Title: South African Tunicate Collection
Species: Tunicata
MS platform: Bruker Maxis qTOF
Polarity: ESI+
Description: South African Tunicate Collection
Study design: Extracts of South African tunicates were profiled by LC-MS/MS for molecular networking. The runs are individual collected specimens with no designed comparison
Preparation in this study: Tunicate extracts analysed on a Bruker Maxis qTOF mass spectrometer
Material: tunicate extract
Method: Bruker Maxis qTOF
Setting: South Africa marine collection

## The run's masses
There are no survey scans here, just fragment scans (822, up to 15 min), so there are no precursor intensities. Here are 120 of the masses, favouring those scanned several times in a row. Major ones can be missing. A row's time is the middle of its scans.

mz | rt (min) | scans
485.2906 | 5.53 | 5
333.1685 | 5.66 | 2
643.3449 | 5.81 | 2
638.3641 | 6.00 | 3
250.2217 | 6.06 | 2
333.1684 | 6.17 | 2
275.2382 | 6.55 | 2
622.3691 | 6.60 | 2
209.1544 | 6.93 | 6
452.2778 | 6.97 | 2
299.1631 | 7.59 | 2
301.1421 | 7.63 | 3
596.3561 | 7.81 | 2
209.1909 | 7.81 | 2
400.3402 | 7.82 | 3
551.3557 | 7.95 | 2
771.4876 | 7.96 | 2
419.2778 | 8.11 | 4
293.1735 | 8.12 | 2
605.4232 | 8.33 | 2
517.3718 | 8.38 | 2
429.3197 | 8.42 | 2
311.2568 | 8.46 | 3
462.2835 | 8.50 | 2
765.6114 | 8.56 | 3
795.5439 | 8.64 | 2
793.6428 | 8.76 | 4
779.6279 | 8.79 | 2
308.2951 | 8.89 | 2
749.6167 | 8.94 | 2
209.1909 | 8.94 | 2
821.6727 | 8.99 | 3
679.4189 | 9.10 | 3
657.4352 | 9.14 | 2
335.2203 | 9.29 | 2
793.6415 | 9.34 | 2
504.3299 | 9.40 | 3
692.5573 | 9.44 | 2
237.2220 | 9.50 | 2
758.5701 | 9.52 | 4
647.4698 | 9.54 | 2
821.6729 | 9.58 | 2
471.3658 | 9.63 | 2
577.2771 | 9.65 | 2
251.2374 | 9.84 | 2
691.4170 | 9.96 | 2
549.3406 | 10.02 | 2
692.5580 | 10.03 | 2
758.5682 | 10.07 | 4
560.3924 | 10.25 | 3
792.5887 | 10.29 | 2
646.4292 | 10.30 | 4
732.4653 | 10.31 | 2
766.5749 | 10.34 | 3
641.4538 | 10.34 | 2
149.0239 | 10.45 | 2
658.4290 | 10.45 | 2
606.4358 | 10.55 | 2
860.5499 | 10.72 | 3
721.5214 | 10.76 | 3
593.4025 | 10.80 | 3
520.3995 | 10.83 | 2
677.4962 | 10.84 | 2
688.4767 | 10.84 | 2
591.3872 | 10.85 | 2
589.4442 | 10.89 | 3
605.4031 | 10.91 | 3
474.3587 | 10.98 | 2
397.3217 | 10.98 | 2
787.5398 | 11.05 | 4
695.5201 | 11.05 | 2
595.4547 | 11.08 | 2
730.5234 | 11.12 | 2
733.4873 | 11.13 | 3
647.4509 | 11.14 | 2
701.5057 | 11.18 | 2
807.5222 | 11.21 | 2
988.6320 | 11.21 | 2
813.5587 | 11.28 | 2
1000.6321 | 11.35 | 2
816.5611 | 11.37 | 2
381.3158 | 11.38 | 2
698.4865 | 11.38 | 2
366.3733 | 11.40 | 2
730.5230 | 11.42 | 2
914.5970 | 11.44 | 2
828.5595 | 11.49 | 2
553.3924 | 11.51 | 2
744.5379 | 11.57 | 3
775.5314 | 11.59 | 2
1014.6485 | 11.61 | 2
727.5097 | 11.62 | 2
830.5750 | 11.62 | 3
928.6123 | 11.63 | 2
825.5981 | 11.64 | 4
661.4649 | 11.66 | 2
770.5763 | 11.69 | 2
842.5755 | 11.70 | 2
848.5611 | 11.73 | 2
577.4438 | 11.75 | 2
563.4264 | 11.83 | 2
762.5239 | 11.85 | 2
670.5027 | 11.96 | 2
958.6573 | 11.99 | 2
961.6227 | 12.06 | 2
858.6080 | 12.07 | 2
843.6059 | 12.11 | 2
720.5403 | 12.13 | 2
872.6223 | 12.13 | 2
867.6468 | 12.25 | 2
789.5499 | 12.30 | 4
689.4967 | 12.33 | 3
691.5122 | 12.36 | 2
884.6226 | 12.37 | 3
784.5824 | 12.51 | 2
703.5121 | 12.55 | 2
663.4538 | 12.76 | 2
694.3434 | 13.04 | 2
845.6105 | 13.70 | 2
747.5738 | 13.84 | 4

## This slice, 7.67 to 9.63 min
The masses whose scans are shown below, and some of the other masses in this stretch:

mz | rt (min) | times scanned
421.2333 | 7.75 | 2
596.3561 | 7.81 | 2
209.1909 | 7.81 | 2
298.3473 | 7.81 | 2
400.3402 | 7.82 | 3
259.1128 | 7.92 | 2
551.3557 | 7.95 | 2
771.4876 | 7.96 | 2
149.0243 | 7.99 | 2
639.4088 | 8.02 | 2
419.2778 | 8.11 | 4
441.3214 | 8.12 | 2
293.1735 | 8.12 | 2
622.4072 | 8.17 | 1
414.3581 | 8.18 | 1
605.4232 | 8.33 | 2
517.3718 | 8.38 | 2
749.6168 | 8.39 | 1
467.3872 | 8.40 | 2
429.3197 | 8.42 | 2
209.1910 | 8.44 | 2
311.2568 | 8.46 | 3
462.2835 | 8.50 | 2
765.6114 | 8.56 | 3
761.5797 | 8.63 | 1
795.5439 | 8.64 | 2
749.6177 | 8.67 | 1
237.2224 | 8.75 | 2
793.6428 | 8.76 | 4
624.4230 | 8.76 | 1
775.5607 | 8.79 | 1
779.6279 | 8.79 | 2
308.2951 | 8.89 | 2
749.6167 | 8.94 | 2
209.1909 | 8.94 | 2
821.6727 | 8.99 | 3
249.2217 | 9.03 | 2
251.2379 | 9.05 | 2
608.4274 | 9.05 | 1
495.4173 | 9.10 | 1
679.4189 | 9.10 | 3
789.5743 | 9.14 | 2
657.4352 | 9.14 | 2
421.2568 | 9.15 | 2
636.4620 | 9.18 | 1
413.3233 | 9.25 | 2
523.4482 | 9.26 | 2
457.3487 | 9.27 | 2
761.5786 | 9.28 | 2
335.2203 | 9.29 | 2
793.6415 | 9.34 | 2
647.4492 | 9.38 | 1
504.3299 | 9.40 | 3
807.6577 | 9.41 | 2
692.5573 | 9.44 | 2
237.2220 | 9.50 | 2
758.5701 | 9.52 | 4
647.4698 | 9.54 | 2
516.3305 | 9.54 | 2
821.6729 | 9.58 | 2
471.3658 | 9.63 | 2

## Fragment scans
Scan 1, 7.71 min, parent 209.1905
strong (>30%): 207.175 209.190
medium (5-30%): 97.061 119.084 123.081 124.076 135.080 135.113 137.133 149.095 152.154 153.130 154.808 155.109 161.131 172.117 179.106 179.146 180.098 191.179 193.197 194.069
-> Ion formula probably C14H25O+.

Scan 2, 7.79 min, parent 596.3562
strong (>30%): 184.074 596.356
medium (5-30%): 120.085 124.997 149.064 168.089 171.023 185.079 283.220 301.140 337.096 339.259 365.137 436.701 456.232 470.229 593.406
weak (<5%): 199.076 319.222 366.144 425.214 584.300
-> Tentatively the lipid PC 20:1;O2 (C28H54NO10P, [M+H]+).

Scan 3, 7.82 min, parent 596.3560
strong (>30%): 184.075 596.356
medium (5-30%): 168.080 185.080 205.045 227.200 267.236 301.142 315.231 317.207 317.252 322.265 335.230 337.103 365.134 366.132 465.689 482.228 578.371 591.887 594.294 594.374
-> Ion formula probably C28H55NO10P+.

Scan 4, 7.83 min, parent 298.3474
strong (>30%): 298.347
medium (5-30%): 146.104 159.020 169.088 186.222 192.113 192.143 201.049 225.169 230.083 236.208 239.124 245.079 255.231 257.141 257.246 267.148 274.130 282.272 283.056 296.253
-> The ion is C20H44N+. A better scan would help confirm this. Some main peaks are unassigned, so the spectrum may be mixed.

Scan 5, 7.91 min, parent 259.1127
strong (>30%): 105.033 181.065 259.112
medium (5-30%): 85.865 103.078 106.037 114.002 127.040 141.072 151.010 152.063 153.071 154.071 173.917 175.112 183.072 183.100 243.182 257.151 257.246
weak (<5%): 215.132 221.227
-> Likely formula C19H14O ([M+H]+, ion C19H15O+). Likely class: Benzene and substituted derivatives.
Possible structures for C19H14O [M+H]+ (probability): O=C(c1ccccc1)c1ccc(-c2ccccc2)cc1 (42%) | O=C(c1ccccc1)c1ccc2c3c(cccc13)CC2 (3%) | something else (55%)

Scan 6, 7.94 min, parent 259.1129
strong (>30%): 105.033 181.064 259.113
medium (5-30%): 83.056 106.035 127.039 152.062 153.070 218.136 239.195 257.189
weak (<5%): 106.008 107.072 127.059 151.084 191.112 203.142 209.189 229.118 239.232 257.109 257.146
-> Likely formula C19H14O ([M+H]+, ion C19H15O+). Likely class: Benzene and substituted derivatives.
Possible structures for C19H14O [M+H]+ (probability): O=C(c1ccccc1)c1ccc(-c2ccccc2)cc1 (42%) | O=C(c1ccccc1)c1ccc2c3c(cccc13)CC2 (3%) | something else (55%)

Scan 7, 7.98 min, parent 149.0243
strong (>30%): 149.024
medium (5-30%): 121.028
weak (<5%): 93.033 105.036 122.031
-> The ion is C8H5O3+.

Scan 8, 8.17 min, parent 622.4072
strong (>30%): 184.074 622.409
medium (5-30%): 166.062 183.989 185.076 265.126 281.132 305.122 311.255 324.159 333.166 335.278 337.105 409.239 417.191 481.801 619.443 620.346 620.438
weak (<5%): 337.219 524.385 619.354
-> Tentatively the lipid PC 23:1;O (C31H60NO9P, [M+H]+).

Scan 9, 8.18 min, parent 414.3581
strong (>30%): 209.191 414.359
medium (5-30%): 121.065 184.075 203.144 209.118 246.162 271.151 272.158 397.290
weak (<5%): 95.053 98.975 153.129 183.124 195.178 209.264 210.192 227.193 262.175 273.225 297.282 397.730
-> Likely formula C24H44O4 ([M+NH4]+, ion C24H48NO4+). Likely class: Fatty Acyls.

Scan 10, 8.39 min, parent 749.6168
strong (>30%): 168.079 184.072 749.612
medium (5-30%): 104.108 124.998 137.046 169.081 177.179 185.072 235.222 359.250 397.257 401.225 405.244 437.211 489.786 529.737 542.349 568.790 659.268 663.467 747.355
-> Likely the lipid PC O-33:1 (C41H82NO7P, [M+NH4]+).

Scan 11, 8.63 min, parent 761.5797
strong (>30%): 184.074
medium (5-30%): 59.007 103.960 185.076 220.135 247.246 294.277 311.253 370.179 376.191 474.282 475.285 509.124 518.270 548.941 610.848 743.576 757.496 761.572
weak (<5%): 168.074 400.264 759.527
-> Likely formula C41H78NO8P ([M+NH4]+, ion C41H82N2O8P+). Likely class: Glycerophospholipids.

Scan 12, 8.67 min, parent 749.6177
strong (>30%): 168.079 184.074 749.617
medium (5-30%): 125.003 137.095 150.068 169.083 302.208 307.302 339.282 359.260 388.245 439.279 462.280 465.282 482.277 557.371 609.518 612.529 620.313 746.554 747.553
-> Tentatively the lipid PC O-33:1 (C41H82NO7P, [M+NH4]+).

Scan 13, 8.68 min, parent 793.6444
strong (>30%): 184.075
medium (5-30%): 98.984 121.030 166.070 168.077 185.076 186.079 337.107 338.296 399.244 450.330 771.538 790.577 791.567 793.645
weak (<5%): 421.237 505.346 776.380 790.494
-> The ion is C43H90N2O8P+. Likely class: Glycerophospholipids.

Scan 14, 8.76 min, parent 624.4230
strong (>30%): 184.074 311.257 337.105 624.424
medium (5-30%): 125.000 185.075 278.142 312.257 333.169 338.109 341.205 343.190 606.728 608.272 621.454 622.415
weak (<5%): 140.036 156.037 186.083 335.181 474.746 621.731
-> Tentatively the lipid PC O-23:1;O2 (C31H62NO9P, [M+H]+).

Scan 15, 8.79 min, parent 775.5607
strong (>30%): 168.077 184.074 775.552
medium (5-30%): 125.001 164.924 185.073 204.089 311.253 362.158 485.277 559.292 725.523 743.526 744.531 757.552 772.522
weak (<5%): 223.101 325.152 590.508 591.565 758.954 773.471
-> Ion formula probably C41H80N2O9P+.

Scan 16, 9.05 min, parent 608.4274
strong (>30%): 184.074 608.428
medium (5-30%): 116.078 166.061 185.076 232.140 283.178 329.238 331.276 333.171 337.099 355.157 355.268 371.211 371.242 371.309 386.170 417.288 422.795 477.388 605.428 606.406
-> Likely the lipid PC 23:0 (C31H62NO8P, [M+H]+).

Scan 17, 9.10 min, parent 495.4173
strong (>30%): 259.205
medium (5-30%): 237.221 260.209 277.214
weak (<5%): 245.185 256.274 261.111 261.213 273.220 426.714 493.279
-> The ion is C32H56NaO2+.

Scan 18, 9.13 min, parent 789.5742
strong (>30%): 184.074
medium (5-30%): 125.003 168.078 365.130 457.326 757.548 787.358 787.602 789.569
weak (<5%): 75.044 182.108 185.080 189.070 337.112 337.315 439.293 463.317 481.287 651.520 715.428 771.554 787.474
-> Likely formula C42H78NO9P ([M+NH4]+, ion C42H82N2O9P+).

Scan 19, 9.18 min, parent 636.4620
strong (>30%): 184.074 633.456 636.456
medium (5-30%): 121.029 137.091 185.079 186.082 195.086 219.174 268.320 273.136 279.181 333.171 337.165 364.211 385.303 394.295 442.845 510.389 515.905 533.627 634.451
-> PC 25:0, C33H66NO8P, [M+H]+; phosphatidylcholine by its class-specific fragments. Only the total of carbons and double bonds is known.

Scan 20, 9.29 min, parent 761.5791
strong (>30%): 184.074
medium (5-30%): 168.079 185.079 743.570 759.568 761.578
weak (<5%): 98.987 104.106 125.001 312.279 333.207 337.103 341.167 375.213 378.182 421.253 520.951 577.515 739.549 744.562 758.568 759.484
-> Ion formula probably C41H82N2O8P+.

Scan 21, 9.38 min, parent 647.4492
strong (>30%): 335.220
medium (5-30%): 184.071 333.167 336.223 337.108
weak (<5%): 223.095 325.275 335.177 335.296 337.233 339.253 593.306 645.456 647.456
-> The ion is C36H64NaO8+.

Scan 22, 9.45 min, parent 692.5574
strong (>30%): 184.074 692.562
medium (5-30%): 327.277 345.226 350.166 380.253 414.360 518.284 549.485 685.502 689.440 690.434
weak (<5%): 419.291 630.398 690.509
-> [M+H]+ of PC O-30:0, C38H78NO7P (rule-based lipid annotation).

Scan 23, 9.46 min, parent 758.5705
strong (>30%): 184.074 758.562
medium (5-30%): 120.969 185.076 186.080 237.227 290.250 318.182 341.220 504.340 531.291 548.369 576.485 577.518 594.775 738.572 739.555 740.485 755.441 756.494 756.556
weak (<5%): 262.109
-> Level 3: PC 34:2 | C42H80NO8P | [M+H]+. Sum composition; the individual chains are not resolved.

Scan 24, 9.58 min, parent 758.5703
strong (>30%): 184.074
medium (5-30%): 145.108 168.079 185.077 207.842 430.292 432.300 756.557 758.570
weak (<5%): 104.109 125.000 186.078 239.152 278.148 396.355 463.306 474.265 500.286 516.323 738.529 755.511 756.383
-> Fragments are those of a phosphatidylcholine. Mass fits PC 34:2, C42H80NO8P, as [M+H]+. Sum composition; the individual chains are not resolved.

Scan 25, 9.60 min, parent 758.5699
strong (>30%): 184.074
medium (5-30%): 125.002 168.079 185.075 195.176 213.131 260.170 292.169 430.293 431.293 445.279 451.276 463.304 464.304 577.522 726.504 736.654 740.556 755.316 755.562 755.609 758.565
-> phosphatidylcholine; PC 34:2; C42H80NO8P; [M+H]+.

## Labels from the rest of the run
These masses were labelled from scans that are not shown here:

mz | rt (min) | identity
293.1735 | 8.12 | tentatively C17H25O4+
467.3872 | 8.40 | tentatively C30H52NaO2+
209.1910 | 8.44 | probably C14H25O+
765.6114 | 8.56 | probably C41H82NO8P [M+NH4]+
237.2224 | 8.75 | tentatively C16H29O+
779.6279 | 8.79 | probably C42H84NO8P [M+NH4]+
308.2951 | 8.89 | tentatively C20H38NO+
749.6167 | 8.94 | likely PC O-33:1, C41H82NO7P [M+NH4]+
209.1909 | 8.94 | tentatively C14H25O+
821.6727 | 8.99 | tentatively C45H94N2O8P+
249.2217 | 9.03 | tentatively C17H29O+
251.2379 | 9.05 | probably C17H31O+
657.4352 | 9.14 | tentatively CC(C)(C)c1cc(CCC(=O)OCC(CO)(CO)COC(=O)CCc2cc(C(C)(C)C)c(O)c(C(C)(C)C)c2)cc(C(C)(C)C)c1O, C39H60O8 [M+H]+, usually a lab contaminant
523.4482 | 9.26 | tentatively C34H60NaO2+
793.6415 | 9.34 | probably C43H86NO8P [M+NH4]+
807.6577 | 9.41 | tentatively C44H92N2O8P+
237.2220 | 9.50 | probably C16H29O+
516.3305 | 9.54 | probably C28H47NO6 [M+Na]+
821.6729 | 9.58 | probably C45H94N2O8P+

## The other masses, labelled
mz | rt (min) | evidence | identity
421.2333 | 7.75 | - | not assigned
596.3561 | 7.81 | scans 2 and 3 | tentatively PC 20:1;O2, C28H54NO10P [M+H]+
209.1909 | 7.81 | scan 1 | tentatively C14H25O+
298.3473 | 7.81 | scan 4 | probably C20H44N+ (the spectrum may be mixed)
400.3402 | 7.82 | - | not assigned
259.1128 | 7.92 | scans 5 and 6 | probably C19H14O [M+H]+
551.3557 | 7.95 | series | likely a PEG-type polymer or detergent, one of a series with steps of C2H4O
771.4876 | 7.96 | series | likely a PEG-type polymer or detergent, one of a series with steps of C2H4O
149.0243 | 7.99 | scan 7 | C8H5O3+
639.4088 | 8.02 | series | likely a PEG-type polymer or detergent, one of a series with steps of C2H4O
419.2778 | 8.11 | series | likely a PEG-type polymer or detergent, one of a series with steps of C2H4O
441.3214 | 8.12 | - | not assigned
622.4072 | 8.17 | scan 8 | tentatively PC 23:1;O, C31H60NO9P [M+H]+
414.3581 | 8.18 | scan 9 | probably C24H44O4 [M+NH4]+
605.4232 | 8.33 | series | likely a PEG-type polymer or detergent, one of a series with steps of C2H4O
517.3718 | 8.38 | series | likely a PEG-type polymer or detergent, one of a series with steps of C2H4O
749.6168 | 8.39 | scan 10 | likely PC O-33:1, C41H82NO7P [M+NH4]+
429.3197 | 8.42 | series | likely a PEG-type polymer or detergent, one of a series with steps of C2H4O
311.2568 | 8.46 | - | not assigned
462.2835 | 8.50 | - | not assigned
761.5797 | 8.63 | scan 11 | probably C41H78NO8P [M+NH4]+
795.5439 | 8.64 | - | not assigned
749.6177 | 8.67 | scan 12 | tentatively PC O-33:1, C41H82NO7P [M+NH4]+
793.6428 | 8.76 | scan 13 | C43H90N2O8P+
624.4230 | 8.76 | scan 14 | tentatively PC O-23:1;O2, C31H62NO9P [M+H]+
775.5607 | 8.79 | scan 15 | tentatively C41H80N2O9P+
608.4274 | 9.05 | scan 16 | likely PC 23:0, C31H62NO8P [M+H]+
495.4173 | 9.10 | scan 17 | C32H56NaO2+
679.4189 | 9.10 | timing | probably [M+Na]+ of the molecule that gives 657.4352 (C39H60O8), usually a lab contaminant
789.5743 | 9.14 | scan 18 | probably C42H78NO9P [M+NH4]+
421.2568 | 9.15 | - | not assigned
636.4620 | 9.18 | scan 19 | PC 25:0, C33H66NO8P [M+H]+
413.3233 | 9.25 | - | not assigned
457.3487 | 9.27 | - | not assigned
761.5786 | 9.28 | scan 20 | tentatively C41H82N2O8P+
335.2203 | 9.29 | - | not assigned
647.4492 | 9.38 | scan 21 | C36H64NaO8+
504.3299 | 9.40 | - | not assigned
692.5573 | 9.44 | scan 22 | PC O-30:0, C38H78NO7P [M+H]+
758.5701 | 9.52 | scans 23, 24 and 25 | PC 34:2, C42H80NO8P [M+H]+
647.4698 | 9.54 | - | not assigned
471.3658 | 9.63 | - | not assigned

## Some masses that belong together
- At 9.14 min, 2 masses probably come from one molecule, tentatively CC(C)(C)c1cc(CCC(=O)OCC(CO)(CO)COC(=O)CCc2cc(C(C)(C)C)c(O)c(C(C)(C)C)c2)cc(C(C)(C)C)c1O (C39H60O8), usually a lab contaminant: 657.4352 [M+H]+ and 679.4189 [M+Na]+.